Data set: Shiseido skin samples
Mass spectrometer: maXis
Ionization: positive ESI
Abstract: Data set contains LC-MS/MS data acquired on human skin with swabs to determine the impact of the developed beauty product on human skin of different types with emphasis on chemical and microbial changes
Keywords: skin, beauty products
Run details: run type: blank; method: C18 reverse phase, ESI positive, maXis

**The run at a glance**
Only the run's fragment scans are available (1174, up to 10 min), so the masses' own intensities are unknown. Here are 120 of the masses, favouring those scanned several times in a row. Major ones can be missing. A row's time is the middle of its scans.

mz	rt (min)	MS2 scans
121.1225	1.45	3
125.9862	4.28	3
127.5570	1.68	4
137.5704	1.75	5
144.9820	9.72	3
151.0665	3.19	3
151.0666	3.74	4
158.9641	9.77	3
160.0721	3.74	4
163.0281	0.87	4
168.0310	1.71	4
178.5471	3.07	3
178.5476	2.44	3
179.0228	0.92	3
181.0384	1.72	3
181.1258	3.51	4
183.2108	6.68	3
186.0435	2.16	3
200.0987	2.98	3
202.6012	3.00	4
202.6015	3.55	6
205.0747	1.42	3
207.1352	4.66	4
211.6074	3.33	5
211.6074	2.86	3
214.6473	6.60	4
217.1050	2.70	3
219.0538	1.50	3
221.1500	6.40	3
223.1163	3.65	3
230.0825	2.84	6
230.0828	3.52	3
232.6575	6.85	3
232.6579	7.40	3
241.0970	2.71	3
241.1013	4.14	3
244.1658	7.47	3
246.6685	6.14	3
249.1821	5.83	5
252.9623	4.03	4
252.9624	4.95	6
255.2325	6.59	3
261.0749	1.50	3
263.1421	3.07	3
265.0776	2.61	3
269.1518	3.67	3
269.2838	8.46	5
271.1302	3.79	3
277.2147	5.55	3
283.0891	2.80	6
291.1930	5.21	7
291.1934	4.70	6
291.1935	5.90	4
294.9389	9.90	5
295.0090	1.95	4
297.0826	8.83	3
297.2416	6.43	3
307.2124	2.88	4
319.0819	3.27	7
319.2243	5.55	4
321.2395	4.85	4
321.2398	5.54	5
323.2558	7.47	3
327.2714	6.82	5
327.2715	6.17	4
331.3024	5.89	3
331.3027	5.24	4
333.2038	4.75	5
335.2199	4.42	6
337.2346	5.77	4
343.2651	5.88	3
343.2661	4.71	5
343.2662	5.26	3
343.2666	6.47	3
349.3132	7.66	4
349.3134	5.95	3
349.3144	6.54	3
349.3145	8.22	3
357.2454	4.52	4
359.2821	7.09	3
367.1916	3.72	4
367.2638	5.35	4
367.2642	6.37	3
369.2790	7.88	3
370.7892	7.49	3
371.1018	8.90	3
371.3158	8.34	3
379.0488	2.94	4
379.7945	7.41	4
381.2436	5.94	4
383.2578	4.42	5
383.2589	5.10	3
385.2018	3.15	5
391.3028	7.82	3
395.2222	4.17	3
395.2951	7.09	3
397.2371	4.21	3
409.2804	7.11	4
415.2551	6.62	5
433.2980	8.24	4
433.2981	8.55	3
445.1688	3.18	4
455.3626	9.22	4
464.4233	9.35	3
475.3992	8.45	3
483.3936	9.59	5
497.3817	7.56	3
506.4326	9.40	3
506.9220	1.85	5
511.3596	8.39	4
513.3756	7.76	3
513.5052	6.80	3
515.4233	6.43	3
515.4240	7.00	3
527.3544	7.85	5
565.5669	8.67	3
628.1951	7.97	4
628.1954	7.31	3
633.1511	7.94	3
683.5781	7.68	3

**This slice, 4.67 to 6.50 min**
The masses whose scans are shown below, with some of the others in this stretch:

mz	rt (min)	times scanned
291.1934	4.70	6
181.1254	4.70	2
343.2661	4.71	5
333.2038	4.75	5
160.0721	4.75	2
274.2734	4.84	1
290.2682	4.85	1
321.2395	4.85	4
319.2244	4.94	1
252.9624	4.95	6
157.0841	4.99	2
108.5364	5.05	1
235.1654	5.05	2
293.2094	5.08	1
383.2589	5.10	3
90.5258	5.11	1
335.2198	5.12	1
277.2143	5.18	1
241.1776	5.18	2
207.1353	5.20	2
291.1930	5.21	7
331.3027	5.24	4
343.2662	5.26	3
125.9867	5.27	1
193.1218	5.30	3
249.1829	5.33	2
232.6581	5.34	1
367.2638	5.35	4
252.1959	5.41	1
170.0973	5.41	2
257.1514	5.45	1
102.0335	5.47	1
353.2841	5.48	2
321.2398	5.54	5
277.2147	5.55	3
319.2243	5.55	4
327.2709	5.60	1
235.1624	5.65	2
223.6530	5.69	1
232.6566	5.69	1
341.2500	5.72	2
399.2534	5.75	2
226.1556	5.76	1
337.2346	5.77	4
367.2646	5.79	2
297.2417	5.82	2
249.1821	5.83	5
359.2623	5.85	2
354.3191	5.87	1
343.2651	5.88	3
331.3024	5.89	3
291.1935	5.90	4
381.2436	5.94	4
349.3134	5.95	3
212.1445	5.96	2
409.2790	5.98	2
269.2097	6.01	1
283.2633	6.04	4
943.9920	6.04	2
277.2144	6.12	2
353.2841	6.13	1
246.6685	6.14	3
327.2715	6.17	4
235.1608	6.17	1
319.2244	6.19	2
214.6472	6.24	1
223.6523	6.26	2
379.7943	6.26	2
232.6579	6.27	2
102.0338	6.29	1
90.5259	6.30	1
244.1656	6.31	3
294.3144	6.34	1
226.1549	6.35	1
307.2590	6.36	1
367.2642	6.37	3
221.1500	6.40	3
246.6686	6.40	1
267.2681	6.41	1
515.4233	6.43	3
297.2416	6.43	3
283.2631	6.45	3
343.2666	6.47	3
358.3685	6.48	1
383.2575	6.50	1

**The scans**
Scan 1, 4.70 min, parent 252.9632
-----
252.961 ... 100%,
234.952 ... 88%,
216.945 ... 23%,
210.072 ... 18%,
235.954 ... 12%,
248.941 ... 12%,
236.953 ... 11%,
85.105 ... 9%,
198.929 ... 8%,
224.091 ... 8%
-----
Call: Reads as inorganic or metal-containing ion. This scan alone may not settle the call.

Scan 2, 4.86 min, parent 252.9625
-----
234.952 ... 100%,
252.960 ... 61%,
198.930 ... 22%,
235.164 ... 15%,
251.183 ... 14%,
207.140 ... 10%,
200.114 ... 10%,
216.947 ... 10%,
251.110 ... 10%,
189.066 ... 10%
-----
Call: Reads as inorganic or metal-containing ion. This scan alone may not settle the call.

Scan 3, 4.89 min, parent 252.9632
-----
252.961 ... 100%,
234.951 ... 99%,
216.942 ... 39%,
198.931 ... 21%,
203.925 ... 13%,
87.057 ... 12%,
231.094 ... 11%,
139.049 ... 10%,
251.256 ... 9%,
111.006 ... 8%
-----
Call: Reads as inorganic or metal-containing ion. This scan alone may not settle the call.

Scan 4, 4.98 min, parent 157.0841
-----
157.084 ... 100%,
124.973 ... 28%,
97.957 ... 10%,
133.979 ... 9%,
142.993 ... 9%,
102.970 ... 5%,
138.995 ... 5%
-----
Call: Reads as inorganic or metal-containing ion. This scan alone may not settle the call.

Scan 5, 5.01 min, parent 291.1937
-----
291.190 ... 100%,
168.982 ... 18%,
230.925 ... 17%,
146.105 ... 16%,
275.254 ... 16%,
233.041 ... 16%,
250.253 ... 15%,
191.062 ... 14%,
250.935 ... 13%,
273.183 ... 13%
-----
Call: Tentative composition C16H28NaO3+. Another ion of the same compound would help confirm this. Some main peaks are unassigned, so the spectrum may be mixed.

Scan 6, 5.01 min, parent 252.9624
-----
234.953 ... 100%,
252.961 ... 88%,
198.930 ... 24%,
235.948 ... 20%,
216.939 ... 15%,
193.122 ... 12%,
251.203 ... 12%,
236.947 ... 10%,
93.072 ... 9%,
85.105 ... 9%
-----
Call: Reads as inorganic or metal-containing ion. This scan alone may not settle the call.

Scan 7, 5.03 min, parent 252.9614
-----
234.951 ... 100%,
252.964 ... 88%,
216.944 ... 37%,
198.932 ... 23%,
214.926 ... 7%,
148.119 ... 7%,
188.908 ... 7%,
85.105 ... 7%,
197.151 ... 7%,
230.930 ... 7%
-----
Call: Reads as inorganic or metal-containing ion. This scan alone may not settle the call.

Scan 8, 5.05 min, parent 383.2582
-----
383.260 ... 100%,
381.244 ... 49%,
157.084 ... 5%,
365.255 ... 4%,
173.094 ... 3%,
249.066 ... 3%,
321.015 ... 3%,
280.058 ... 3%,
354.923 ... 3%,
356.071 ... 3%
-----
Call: Ranked ion formulas (unconfirmed): C25H35O3+ 0.23.

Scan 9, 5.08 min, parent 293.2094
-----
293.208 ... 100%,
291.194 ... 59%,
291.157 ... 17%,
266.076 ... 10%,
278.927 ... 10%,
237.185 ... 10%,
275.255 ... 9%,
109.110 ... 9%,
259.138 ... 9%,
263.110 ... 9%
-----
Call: Tentative composition C16H30NaO3+. Another ion of the same compound would help confirm this.

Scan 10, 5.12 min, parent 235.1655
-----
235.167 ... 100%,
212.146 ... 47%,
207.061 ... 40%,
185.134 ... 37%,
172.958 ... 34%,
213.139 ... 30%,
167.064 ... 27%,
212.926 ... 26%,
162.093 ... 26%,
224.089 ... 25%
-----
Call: Tentative composition C13H24NaO2+. Another ion of the same compound would help confirm this. Some main peaks are unassigned, so the spectrum may be mixed.

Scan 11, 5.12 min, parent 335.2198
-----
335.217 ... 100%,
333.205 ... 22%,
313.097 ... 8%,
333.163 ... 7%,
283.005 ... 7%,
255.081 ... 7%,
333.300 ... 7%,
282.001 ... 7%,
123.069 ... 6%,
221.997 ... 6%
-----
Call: No annotation.

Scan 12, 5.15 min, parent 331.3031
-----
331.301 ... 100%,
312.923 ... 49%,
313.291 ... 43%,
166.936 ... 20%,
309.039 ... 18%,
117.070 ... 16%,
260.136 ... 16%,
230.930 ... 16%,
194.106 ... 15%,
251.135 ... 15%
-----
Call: Mass differences fit H2O to 313.291.

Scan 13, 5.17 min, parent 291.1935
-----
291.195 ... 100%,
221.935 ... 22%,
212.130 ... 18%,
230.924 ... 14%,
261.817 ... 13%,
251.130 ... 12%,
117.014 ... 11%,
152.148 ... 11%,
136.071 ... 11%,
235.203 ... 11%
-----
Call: Tentative composition C16H28NaO3+. Another ion of the same compound would help confirm this.

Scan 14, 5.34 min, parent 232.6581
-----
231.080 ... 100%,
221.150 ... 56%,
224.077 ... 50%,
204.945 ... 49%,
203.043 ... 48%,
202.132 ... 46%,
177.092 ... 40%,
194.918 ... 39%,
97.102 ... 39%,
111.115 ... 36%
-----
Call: Unknown.

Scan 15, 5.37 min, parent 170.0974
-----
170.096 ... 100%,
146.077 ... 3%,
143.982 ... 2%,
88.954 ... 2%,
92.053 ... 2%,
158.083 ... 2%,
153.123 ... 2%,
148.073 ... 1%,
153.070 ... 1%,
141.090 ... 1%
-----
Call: Mass differences fit NH3 to 153.070.

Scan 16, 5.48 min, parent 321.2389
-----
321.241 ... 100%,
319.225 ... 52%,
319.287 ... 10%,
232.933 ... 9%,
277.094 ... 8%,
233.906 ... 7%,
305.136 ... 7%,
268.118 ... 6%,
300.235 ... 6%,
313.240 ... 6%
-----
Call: Tentative composition C18H34NaO3+. Another ion of the same compound would help confirm this.

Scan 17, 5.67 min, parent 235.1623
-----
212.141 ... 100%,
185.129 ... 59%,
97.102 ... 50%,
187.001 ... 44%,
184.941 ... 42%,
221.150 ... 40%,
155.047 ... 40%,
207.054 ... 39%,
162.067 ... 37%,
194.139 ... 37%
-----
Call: Unassigned.

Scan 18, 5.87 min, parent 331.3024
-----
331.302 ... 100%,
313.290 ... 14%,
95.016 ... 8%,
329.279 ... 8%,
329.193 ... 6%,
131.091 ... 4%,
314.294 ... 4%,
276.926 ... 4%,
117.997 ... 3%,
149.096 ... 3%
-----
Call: Mass differences fit H2O to 313.290.

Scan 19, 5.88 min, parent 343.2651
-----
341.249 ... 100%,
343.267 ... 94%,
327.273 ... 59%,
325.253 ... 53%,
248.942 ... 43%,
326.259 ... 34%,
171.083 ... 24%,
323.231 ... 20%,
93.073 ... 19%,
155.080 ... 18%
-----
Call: Mass differences fit H2O to 325.253.

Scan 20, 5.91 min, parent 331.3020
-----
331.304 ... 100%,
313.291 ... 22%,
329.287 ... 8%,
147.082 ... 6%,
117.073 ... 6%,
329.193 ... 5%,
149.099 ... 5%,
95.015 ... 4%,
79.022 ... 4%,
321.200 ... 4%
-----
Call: Mass differences fit H2O to 313.291. Ranked ion formulas (unconfirmed): C23H39O+ 0.63. Under C23H39O+: fragment formulas: 313.291 C23H37+, 147.082 C10H11O+.

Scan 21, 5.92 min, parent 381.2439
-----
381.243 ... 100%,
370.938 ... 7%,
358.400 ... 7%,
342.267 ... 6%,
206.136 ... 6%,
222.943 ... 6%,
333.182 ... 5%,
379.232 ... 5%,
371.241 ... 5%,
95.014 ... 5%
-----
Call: Tentative composition C23H34NaO3+. Another ion of the same compound would help confirm this.

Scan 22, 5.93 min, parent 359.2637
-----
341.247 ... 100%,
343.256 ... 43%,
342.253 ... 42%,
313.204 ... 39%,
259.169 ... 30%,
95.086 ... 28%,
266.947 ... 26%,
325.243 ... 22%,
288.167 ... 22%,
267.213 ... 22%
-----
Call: Low-mass fragments fit 95.086 C7H11+.

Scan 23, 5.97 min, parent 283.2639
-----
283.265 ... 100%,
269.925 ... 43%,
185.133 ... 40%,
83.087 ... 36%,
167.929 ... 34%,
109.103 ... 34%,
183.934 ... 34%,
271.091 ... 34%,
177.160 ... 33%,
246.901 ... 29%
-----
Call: Tentative composition C18H35O2+. This scan alone may not settle the call. Some main peaks are unassigned, so the spectrum may be mixed.

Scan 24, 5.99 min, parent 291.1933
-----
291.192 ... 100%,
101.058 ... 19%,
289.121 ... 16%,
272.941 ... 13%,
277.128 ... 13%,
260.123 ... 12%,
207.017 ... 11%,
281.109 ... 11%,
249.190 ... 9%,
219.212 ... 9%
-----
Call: Tentative composition C16H28NaO3+. Another ion of the same compound would help confirm this.

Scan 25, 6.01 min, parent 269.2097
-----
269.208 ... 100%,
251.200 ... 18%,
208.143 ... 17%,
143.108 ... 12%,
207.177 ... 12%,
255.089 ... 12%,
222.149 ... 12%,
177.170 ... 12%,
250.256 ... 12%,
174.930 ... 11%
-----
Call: Mass differences fit H2O to 251.200.

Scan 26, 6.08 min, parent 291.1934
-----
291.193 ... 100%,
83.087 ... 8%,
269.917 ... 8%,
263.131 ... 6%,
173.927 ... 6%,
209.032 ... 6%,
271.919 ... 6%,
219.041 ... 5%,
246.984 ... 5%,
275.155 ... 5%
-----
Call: Composition C16H28NaO3+; not identified further. Another ion of the same compound would help confirm this.

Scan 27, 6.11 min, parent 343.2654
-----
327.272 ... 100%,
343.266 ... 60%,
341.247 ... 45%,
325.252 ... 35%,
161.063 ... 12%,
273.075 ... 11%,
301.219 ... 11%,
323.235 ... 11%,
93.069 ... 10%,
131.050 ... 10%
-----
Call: Mass differences fit C3H6 to 301.219. Ranked ion formulas (unconfirmed): C23H35O2+ 0.88. Under C23H35O2+: assigned product ions: 325.252 C23H33O+, 301.219 C20H29O2+, 131.050 C9H7O+, 93.069 C7H9+.

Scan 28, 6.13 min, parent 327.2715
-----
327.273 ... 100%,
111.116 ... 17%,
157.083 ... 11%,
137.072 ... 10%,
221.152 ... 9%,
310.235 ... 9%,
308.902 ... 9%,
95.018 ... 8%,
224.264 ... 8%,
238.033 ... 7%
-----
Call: Low-mass fragments fit 111.116 C8H15+.

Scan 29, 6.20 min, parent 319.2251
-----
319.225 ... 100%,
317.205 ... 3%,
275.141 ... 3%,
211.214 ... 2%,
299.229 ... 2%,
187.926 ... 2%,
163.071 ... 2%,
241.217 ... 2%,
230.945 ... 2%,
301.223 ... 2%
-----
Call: Tentative composition C18H32NaO3+. Another ion of the same compound would help confirm this.

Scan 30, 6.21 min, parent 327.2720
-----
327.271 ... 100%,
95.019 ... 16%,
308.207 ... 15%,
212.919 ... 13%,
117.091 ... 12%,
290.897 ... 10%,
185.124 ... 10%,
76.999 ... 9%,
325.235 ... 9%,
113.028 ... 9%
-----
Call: Not annotated.

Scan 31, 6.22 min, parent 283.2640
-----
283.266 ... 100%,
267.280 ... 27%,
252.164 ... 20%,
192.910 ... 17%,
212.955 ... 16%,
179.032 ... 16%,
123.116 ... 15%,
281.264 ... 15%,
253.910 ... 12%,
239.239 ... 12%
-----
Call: Tentative composition C18H35O2+.

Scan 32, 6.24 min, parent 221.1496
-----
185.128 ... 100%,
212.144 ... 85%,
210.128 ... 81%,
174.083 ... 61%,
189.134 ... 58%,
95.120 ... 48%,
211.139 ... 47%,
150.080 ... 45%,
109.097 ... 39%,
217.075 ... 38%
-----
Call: Mass differences fit 2 H2O to 185.128.

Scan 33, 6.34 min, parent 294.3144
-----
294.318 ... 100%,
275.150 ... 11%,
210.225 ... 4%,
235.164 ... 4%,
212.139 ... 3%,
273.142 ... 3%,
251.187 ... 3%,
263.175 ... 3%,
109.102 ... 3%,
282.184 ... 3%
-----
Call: Low-mass fragments fit 109.102 C8H13+.

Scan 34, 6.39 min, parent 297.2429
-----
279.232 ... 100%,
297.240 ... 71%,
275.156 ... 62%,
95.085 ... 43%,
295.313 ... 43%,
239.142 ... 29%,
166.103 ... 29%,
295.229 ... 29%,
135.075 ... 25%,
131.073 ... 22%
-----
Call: A weak lead: FA 18:2;O, C18H32O3, [M+H]+. Some main peaks are unassigned, so the spectrum may be mixed.

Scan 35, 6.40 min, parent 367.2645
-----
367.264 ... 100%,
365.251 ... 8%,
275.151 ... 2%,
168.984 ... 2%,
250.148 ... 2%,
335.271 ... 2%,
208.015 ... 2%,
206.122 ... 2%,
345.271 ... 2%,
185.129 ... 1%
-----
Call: Ranked ion formulas (unconfirmed): C25H35O2+ 0.16.

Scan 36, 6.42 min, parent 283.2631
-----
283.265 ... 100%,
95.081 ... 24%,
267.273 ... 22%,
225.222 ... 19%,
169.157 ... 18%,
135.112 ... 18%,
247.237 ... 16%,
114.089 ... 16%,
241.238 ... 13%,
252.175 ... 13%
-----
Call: Tentative composition C18H35O2+. Some main peaks are unassigned, so the spectrum may be mixed.

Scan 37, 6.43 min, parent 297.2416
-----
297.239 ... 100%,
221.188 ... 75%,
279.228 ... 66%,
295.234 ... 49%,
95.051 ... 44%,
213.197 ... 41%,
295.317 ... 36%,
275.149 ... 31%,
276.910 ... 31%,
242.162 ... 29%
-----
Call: Tentative composition C18H33O3+. Some main peaks are unassigned, so the spectrum may be mixed.

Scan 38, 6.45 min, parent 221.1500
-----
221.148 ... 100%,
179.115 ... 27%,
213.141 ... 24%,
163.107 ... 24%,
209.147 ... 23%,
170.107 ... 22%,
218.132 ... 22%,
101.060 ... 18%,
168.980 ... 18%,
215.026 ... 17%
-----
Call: Unassigned.

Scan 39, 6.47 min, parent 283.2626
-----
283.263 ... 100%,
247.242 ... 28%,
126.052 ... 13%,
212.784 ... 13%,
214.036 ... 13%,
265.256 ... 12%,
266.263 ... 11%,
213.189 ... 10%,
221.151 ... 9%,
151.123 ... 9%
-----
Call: Composition C18H35O2+; not identified further.

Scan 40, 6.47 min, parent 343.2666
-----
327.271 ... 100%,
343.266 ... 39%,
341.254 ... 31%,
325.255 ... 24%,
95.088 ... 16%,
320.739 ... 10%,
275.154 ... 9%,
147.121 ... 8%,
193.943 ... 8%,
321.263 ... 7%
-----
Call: Mass differences fit H2O to 325.255. Ranked ion formulas (unconfirmed): C20H39O2S+ 0.16.

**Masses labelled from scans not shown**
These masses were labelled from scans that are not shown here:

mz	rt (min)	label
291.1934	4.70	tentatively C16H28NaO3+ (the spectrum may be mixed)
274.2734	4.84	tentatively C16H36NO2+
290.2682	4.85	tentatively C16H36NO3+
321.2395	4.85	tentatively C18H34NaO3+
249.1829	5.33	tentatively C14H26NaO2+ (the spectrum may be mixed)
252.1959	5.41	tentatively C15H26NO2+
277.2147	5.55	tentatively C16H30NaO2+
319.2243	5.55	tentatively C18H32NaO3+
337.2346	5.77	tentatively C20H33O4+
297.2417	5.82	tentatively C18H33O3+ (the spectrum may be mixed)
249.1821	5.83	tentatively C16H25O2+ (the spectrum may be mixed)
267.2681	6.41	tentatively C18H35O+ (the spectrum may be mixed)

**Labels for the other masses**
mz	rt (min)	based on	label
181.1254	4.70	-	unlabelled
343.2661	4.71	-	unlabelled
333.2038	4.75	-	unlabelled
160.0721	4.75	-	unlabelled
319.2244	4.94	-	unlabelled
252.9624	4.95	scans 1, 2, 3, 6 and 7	probably an inorganic or metal-containing ion
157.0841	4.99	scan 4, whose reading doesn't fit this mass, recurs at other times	unlabelled (perhaps background, or a peak's tail)
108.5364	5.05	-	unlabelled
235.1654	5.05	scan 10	tentatively C13H24NaO2+ (the spectrum may be mixed)
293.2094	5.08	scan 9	tentatively C16H30NaO3+
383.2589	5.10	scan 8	unlabelled
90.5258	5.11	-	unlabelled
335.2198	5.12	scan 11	unlabelled
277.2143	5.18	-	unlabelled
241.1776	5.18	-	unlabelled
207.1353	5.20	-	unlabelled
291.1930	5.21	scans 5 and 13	tentatively C16H28NaO3+ (the spectrum may be mixed)
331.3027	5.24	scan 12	unlabelled
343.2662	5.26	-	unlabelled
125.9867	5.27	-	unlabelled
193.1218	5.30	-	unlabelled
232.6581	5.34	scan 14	unlabelled
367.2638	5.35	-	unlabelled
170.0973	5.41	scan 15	unlabelled
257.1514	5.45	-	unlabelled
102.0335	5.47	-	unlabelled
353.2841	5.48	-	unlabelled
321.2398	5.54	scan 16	tentatively C18H34NaO3+
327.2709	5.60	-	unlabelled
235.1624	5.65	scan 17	unlabelled
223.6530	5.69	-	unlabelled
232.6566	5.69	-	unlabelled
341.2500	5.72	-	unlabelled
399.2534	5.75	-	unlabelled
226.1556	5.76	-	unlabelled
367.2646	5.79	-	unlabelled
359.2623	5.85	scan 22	unlabelled
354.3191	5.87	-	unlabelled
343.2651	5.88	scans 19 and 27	unlabelled
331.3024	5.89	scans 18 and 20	unlabelled
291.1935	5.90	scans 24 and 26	tentatively C16H28NaO3+
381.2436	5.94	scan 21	tentatively C23H34NaO3+
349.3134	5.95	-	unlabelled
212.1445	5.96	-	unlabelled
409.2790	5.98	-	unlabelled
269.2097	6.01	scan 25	unlabelled
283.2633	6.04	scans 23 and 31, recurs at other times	tentatively C18H35O2+ (the spectrum may be mixed) (perhaps background, or a peak's tail)
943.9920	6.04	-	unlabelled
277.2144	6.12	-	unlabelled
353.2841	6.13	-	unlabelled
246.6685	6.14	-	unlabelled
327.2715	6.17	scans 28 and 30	unlabelled
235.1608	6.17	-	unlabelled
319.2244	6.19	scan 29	tentatively C18H32NaO3+
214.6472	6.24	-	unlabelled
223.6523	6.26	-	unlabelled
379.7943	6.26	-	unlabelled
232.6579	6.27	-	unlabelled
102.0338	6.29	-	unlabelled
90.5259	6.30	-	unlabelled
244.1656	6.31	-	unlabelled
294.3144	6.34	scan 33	unlabelled
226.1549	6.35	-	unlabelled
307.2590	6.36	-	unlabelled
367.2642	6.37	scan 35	unlabelled
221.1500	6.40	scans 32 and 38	unlabelled
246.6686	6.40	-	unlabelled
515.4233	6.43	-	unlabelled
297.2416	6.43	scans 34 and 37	tentatively FA 18:2;O, C18H32O3 [M+H]+ (the spectrum may be mixed)
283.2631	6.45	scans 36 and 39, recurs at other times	tentatively C18H35O2+ (the spectrum may be mixed) (perhaps background, or a peak's tail)
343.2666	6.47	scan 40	unlabelled
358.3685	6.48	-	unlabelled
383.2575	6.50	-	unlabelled